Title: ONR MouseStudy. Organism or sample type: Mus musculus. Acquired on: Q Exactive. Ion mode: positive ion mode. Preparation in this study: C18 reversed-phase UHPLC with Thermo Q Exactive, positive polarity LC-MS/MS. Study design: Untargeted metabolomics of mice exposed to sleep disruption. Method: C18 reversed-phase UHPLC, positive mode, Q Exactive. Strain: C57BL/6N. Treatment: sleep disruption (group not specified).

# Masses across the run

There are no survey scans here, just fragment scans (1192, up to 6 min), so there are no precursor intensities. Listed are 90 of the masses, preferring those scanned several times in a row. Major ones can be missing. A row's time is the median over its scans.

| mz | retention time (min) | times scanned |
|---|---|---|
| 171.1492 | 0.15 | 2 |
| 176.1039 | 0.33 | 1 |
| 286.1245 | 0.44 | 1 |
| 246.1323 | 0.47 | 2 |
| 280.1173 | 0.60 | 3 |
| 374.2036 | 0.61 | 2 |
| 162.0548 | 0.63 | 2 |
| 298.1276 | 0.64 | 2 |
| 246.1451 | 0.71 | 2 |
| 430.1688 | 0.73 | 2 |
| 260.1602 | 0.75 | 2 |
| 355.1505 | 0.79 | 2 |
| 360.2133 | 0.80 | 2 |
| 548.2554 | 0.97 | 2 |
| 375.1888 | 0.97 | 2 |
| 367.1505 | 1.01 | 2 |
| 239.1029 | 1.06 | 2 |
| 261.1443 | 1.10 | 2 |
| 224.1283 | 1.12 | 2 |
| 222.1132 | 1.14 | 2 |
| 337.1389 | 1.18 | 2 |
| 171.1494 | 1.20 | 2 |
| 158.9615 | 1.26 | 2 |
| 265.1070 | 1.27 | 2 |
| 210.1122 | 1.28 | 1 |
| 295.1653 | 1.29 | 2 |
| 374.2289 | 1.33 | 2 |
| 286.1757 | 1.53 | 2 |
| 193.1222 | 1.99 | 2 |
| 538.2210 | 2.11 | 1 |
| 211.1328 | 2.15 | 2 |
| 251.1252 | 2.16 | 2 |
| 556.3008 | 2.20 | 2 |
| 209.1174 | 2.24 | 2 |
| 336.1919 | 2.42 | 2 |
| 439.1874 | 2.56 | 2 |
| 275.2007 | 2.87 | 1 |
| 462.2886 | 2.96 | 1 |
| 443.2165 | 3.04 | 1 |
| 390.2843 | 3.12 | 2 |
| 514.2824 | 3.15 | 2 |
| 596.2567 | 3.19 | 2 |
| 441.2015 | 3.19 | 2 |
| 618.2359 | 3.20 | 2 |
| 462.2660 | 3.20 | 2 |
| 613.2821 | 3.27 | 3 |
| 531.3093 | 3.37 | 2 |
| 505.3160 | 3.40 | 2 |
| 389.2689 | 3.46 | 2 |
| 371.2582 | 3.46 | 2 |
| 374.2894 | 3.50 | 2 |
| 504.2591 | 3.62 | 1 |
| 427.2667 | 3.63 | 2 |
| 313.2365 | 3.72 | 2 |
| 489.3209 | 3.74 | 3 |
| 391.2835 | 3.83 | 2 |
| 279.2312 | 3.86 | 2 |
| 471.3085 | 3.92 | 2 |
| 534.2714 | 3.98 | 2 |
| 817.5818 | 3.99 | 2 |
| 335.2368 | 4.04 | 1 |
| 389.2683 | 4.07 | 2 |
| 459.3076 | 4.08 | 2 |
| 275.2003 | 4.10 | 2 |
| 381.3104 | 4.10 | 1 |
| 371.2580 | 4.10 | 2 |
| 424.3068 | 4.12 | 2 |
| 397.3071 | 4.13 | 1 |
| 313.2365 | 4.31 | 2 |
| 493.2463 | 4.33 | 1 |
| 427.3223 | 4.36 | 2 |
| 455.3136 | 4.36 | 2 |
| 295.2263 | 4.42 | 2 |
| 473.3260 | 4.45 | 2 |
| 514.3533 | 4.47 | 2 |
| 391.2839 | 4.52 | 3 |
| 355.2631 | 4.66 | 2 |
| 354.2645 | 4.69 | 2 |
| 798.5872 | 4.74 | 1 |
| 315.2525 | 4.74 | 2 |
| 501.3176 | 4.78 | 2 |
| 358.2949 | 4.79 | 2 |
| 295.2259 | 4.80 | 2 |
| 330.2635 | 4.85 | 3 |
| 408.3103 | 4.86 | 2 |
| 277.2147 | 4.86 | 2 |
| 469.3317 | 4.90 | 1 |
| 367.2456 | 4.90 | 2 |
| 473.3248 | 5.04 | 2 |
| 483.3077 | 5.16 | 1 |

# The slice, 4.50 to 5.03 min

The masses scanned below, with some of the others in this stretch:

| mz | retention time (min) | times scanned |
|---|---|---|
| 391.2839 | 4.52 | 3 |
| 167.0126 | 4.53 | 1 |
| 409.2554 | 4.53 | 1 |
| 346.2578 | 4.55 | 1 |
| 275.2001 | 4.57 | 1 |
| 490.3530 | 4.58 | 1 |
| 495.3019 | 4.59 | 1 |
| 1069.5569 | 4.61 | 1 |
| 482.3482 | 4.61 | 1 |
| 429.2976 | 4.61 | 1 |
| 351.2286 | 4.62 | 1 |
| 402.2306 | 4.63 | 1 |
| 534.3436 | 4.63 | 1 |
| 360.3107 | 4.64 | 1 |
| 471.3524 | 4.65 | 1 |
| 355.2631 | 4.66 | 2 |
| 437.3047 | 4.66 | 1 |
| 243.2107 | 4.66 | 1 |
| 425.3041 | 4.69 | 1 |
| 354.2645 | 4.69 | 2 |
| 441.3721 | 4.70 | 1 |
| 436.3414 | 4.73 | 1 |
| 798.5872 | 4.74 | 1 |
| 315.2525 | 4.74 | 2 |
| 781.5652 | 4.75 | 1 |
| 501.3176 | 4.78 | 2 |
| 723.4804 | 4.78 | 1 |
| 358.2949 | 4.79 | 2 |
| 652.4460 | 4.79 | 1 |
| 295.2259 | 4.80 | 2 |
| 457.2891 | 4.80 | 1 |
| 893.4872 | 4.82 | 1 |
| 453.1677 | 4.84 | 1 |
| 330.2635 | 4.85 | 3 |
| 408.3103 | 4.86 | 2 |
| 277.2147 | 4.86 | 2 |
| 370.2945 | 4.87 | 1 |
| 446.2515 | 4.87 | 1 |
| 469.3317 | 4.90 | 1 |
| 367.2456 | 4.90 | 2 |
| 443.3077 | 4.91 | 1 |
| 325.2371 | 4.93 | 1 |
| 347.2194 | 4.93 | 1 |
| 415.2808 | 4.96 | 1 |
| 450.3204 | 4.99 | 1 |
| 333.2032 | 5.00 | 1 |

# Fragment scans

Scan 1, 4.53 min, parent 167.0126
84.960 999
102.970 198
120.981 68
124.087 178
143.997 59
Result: Probably not a sample metabolite as such: calcium adduct ion, CaC5H7N2O2+. (p = 0.89)

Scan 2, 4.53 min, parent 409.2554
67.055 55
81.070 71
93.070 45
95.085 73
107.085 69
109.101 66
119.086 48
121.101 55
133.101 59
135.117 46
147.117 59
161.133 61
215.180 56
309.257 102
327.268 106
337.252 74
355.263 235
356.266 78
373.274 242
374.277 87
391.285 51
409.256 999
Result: Likely formula C21H38O6 ([M+Na]+, ion C21H38NaO6+). This ion alone may not settle the call. (p = 0.89)

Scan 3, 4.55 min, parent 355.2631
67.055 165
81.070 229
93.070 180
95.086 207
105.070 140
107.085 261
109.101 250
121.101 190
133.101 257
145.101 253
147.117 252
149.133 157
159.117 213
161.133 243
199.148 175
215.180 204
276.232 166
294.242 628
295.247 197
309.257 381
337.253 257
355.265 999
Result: Neutral losses: H2O to 337.253, CH2O2 to 309.257. Ion formula C24H35O2+; adduct and structure open. May be an in-source fragment. (p = 1.00)

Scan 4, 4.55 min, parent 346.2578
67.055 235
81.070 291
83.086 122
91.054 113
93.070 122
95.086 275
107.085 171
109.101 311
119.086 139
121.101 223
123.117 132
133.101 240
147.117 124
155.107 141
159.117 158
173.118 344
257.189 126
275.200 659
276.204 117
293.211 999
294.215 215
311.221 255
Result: Neutral losses: H2O + NH3 to 311.221. Assigned product ions: 293.211 C18H29O3+, 275.200 C18H27O2+, 173.118 C9H17O3+, 109.101 C8H13+. Tentatively the lipid FA 18:2;O3 (C18H32O5, [M+NH4]+). (p = 0.69)

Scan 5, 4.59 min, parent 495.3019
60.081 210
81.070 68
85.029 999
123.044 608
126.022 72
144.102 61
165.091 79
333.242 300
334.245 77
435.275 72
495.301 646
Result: Low-mass fragments fit 144.102 C7H14NO2+, 85.029 C4H5O2+, 81.070 C6H9+, 60.081 C3H10N+.

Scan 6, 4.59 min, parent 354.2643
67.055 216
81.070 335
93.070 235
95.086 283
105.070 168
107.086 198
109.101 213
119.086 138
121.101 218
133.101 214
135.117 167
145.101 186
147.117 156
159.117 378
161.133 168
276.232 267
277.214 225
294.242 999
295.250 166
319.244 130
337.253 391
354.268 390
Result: Neutral losses: C2H4O2 to 294.242. Peaks explained: 294.242 C18H32NO2+, 159.117 C12H15+, 81.070 C6H9+. Likely formula C20H35NO4 ([M+H]+, ion C20H36NO4+). (p = 0.75)

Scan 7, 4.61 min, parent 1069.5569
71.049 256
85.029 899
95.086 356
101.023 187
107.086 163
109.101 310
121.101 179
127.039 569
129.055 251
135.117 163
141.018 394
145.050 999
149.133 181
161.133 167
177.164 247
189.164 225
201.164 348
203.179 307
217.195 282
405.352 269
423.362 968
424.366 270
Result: Fragment formulas: 423.362 C30H47O+, 145.050 C6H9O4+, 141.018 C6H5O4+, 127.039 C6H7O3+, 95.086 C7H11+, 85.029 C4H5O2+. Likely Soyasaponin bg, CC1=C(O)C(=O)CC(OC2CC(C)(C)CC3C4=CCC5C6(C)CCC(OC7OC(C(=O)O)C(O)C(O)C7OC7OC(CO)C(O)C(O)C7OC7OC(C)C(O)C(O)C7O)C(C)(CO)C6CCC5(C)C4(C)CCC23C)O1 or a close isomer (C54H84O21, [M+H]+). (p = 0.90).
Possible structures (probability):
  Soyasaponin bg, CC1=C(O)C(=O)CC(OC2CC(C)(C)CC3C4=CCC5C6(C)CCC(OC7OC(C(=O)O)C(O)C(O)C7OC7OC(CO)C(O)C(O)C7OC7OC(C)C(O)C(O)C7O)C(C)(CO)C6CCC5(C)C4(C)CCC23C)O1 as [M+H]+ (0.21)
  Primulic acid, CC1OC(OC2C(OC3CCC4(C)C(CCC5(C)C4CC=C4C6CC(C)(C)CCC6(CO)C(O)CC45C)C3(C)C)OC(C(=O)O)C(OC3OC(COC4OC(CO)C(O)C(O)C4O)C(O)C(O)C3O)C2O)C(O)C(O)C1O as [M+H-2H2O]+ (0.03)
  not listed (0.76)

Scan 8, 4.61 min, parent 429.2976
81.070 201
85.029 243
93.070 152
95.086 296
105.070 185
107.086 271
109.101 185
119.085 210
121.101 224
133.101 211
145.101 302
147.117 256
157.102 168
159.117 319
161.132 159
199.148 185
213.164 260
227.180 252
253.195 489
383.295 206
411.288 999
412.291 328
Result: Neutral losses: H2O to 411.288. Assigned ions: 411.288 C27H39O3+, 253.195 C19H25+, 159.117 C12H15+, 145.101 C11H13+. Tentative composition C27H41O4+. (p = 0.53)

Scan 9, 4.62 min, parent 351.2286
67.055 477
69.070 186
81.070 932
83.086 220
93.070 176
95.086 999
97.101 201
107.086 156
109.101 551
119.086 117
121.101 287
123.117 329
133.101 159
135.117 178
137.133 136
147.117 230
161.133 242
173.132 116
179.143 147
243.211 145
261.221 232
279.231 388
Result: Low-mass fragments fit 123.117 C9H15+, 109.101 C8H13+, 95.086 C7H11+, 81.070 C6H9+, 67.055 C5H7+. Tentative formulas, best first: C19H31N2O4+ 0.42.

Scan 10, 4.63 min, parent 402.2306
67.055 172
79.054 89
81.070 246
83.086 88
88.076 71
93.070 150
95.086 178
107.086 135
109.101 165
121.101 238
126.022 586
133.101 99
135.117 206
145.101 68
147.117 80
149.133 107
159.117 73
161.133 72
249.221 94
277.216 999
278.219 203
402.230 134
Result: Peaks explained: 277.216 C18H29O2+, 126.022 C2H8NO3S+, 121.101 C9H13+, 81.070 C6H9+. Tentatively the lipid FA 18:3;O amide of taurine (C20H35NO5S, [M+H]+). (p = 0.62)

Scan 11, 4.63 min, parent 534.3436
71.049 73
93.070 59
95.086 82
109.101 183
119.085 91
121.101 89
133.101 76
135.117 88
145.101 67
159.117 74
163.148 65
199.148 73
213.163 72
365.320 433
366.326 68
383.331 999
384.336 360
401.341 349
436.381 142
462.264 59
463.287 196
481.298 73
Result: Assigned ions: 463.287 C27H43O4S+, 436.381 C27H50NO3+, 135.117 C10H15+, 121.101 C9H13+, 119.085 C9H11+, 109.101 C8H13+. Likely formula C27H48O7S ([M+NH4]+, ion C27H52NO7S+).

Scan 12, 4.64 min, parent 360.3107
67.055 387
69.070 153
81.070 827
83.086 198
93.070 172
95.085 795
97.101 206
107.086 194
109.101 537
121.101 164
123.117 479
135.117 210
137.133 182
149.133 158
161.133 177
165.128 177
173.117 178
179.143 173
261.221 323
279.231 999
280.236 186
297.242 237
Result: Assigned product ions: 279.231 C18H31O2+, 95.085 C7H11+, 81.070 C6H9+. Likely formula C20H38O4 ([M+NH4]+, ion C20H42NO4+). (p = 0.88)

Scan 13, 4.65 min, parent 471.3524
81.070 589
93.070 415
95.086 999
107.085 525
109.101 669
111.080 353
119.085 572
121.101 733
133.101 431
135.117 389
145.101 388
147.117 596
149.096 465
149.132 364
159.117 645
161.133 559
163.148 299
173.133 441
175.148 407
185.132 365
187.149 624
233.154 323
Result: Low-mass fragments fit 159.117 C12H15+, 147.117 C11H15+, 121.101 C9H13+, 109.101 C8H13+, 95.086 C7H11+. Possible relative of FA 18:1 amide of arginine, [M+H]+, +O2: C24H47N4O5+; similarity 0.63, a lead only.

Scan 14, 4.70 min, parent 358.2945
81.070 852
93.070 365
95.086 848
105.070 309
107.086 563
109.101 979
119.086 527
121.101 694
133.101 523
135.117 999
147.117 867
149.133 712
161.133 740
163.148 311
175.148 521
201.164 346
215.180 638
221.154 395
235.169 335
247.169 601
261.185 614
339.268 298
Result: Ion formula C20H40NO4+; adduct and structure open. (p = 0.95) Likely class: Fatty Acyls. This scan alone may not settle the call.

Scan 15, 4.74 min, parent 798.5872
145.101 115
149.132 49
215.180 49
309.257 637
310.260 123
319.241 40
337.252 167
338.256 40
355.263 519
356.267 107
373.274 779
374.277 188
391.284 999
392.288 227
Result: Likely 12-Ketolithocholic acid, CC(CCC(=O)O)C1CCC2C3CCC4CC(O)CCC4(C)C3CC(=O)C12C or a close isomer (C24H38O4, [2M+NH4]+). (p = 0.78) Likely class: Steroids and steroid derivatives. This ion alone may not settle the call.

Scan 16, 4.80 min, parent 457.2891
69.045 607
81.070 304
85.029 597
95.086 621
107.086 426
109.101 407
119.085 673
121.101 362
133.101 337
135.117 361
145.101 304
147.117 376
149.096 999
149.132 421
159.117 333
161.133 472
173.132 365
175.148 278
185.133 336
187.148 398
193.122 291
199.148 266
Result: Tentative formulas, best first: C23H41N2O7+ 0.54; C27H41N2O2S+ 0.09. The first would be C23H40N2O7 as [M+H]+. Assuming C23H41N2O7+: fragments: 149.096 C10H13O+, 119.085 C9H11+, 95.086 C7H11+.

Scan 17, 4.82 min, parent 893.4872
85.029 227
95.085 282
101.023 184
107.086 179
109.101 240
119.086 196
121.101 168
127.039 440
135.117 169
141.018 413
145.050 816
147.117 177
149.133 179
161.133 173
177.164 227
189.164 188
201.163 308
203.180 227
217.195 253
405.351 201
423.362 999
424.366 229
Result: Tentative composition C47H73O16+. (p = 0.72)

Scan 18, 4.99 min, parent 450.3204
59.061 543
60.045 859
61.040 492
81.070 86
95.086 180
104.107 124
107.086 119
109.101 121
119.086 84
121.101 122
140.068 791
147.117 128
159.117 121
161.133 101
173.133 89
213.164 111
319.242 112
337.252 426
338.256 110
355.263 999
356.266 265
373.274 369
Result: Fragments: 373.274 C24H37O3+, 355.263 C24H35O2+, 337.252 C24H33O+. Tentative composition C26H44NO5+. (p = 0.90) Likely class: Steroids and steroid derivatives.

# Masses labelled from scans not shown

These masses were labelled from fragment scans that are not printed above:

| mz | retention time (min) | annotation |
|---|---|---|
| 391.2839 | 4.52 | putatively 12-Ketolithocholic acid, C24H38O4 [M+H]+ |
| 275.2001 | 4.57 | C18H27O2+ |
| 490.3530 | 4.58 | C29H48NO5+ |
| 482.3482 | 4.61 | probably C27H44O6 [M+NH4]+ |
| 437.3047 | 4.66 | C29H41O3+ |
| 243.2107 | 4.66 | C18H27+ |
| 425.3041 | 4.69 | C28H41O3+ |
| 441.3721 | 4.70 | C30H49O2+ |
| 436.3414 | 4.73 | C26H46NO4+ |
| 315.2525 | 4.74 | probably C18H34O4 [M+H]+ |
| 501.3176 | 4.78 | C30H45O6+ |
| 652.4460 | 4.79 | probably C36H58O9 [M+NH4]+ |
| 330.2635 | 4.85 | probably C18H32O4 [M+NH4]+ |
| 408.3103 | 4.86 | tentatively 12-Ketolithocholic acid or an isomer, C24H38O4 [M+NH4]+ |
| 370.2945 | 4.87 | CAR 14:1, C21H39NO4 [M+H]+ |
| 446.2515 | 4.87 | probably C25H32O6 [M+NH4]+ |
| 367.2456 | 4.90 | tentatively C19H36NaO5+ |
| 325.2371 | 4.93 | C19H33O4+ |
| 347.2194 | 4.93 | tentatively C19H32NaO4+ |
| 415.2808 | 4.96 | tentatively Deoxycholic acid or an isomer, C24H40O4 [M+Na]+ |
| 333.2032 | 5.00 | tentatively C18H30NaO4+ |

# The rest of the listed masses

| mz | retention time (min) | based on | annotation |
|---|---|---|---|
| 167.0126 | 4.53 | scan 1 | probably a calcium adduct ion |
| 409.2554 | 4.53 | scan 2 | probably C21H38O6 [M+Na]+ |
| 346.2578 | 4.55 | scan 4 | tentatively FA 18:2;O3, C18H32O5 [M+NH4]+ |
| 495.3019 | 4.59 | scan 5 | unknown |
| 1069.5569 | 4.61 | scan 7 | likely Soyasaponin bg or an isomer, C54H84O21 [M+H]+ |
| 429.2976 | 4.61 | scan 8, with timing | probably [M+H-2H2O]+ of the molecule that gives 482.3482 (C27H44O6) |
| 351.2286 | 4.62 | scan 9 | unknown |
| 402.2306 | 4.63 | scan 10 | tentatively FA 18:3;O amide of taurine, C20H35NO5S [M+H]+ |
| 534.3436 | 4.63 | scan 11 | probably C27H48O7S [M+NH4]+ |
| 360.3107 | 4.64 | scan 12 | probably C20H38O4 [M+NH4]+ |
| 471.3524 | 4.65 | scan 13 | unknown |
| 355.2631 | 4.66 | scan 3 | C24H35O2+ |
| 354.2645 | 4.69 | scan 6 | probably C20H35NO4 [M+H]+ |
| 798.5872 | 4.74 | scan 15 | likely 12-Ketolithocholic acid or an isomer, C24H38O4 [2M+NH4]+ |
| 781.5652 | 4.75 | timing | probably [2M+H]+ of the molecule that gives 798.5872 (likely 12-Ketolithocholic acid or an isomer) |
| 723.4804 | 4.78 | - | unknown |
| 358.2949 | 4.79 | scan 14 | probably C20H40NO4+ |
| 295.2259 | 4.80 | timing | probably [M+H-H2O]+ of the molecule that gives 330.2635 (C18H32O4) |
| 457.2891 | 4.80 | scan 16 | unknown |
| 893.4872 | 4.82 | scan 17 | tentatively C47H73O16+ |
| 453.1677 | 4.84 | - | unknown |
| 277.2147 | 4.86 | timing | probably [M+H-2H2O]+ of the molecule that gives 330.2635 (C18H32O4) |
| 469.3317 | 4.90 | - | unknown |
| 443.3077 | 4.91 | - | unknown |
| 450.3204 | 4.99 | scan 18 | tentatively C26H44NO5+ |

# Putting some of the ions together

- At 4.61 min, 2 masses probably come from one molecule, C27H44O6: 482.3482 [M+NH4]+ and 429.2976 [M+H-2H2O]+.
- At 4.74 min, 2 masses probably come from one molecule, likely 12-Ketolithocholic acid or an isomer (C24H38O4): 798.5872 [2M+NH4]+ and 781.5652 [2M+H]+.
- At 4.85 min, 3 masses probably come from one molecule, C18H32O4: 330.2635 [M+NH4]+, 295.2259 [M+H-H2O]+ and 277.2147 [M+H-2H2O]+.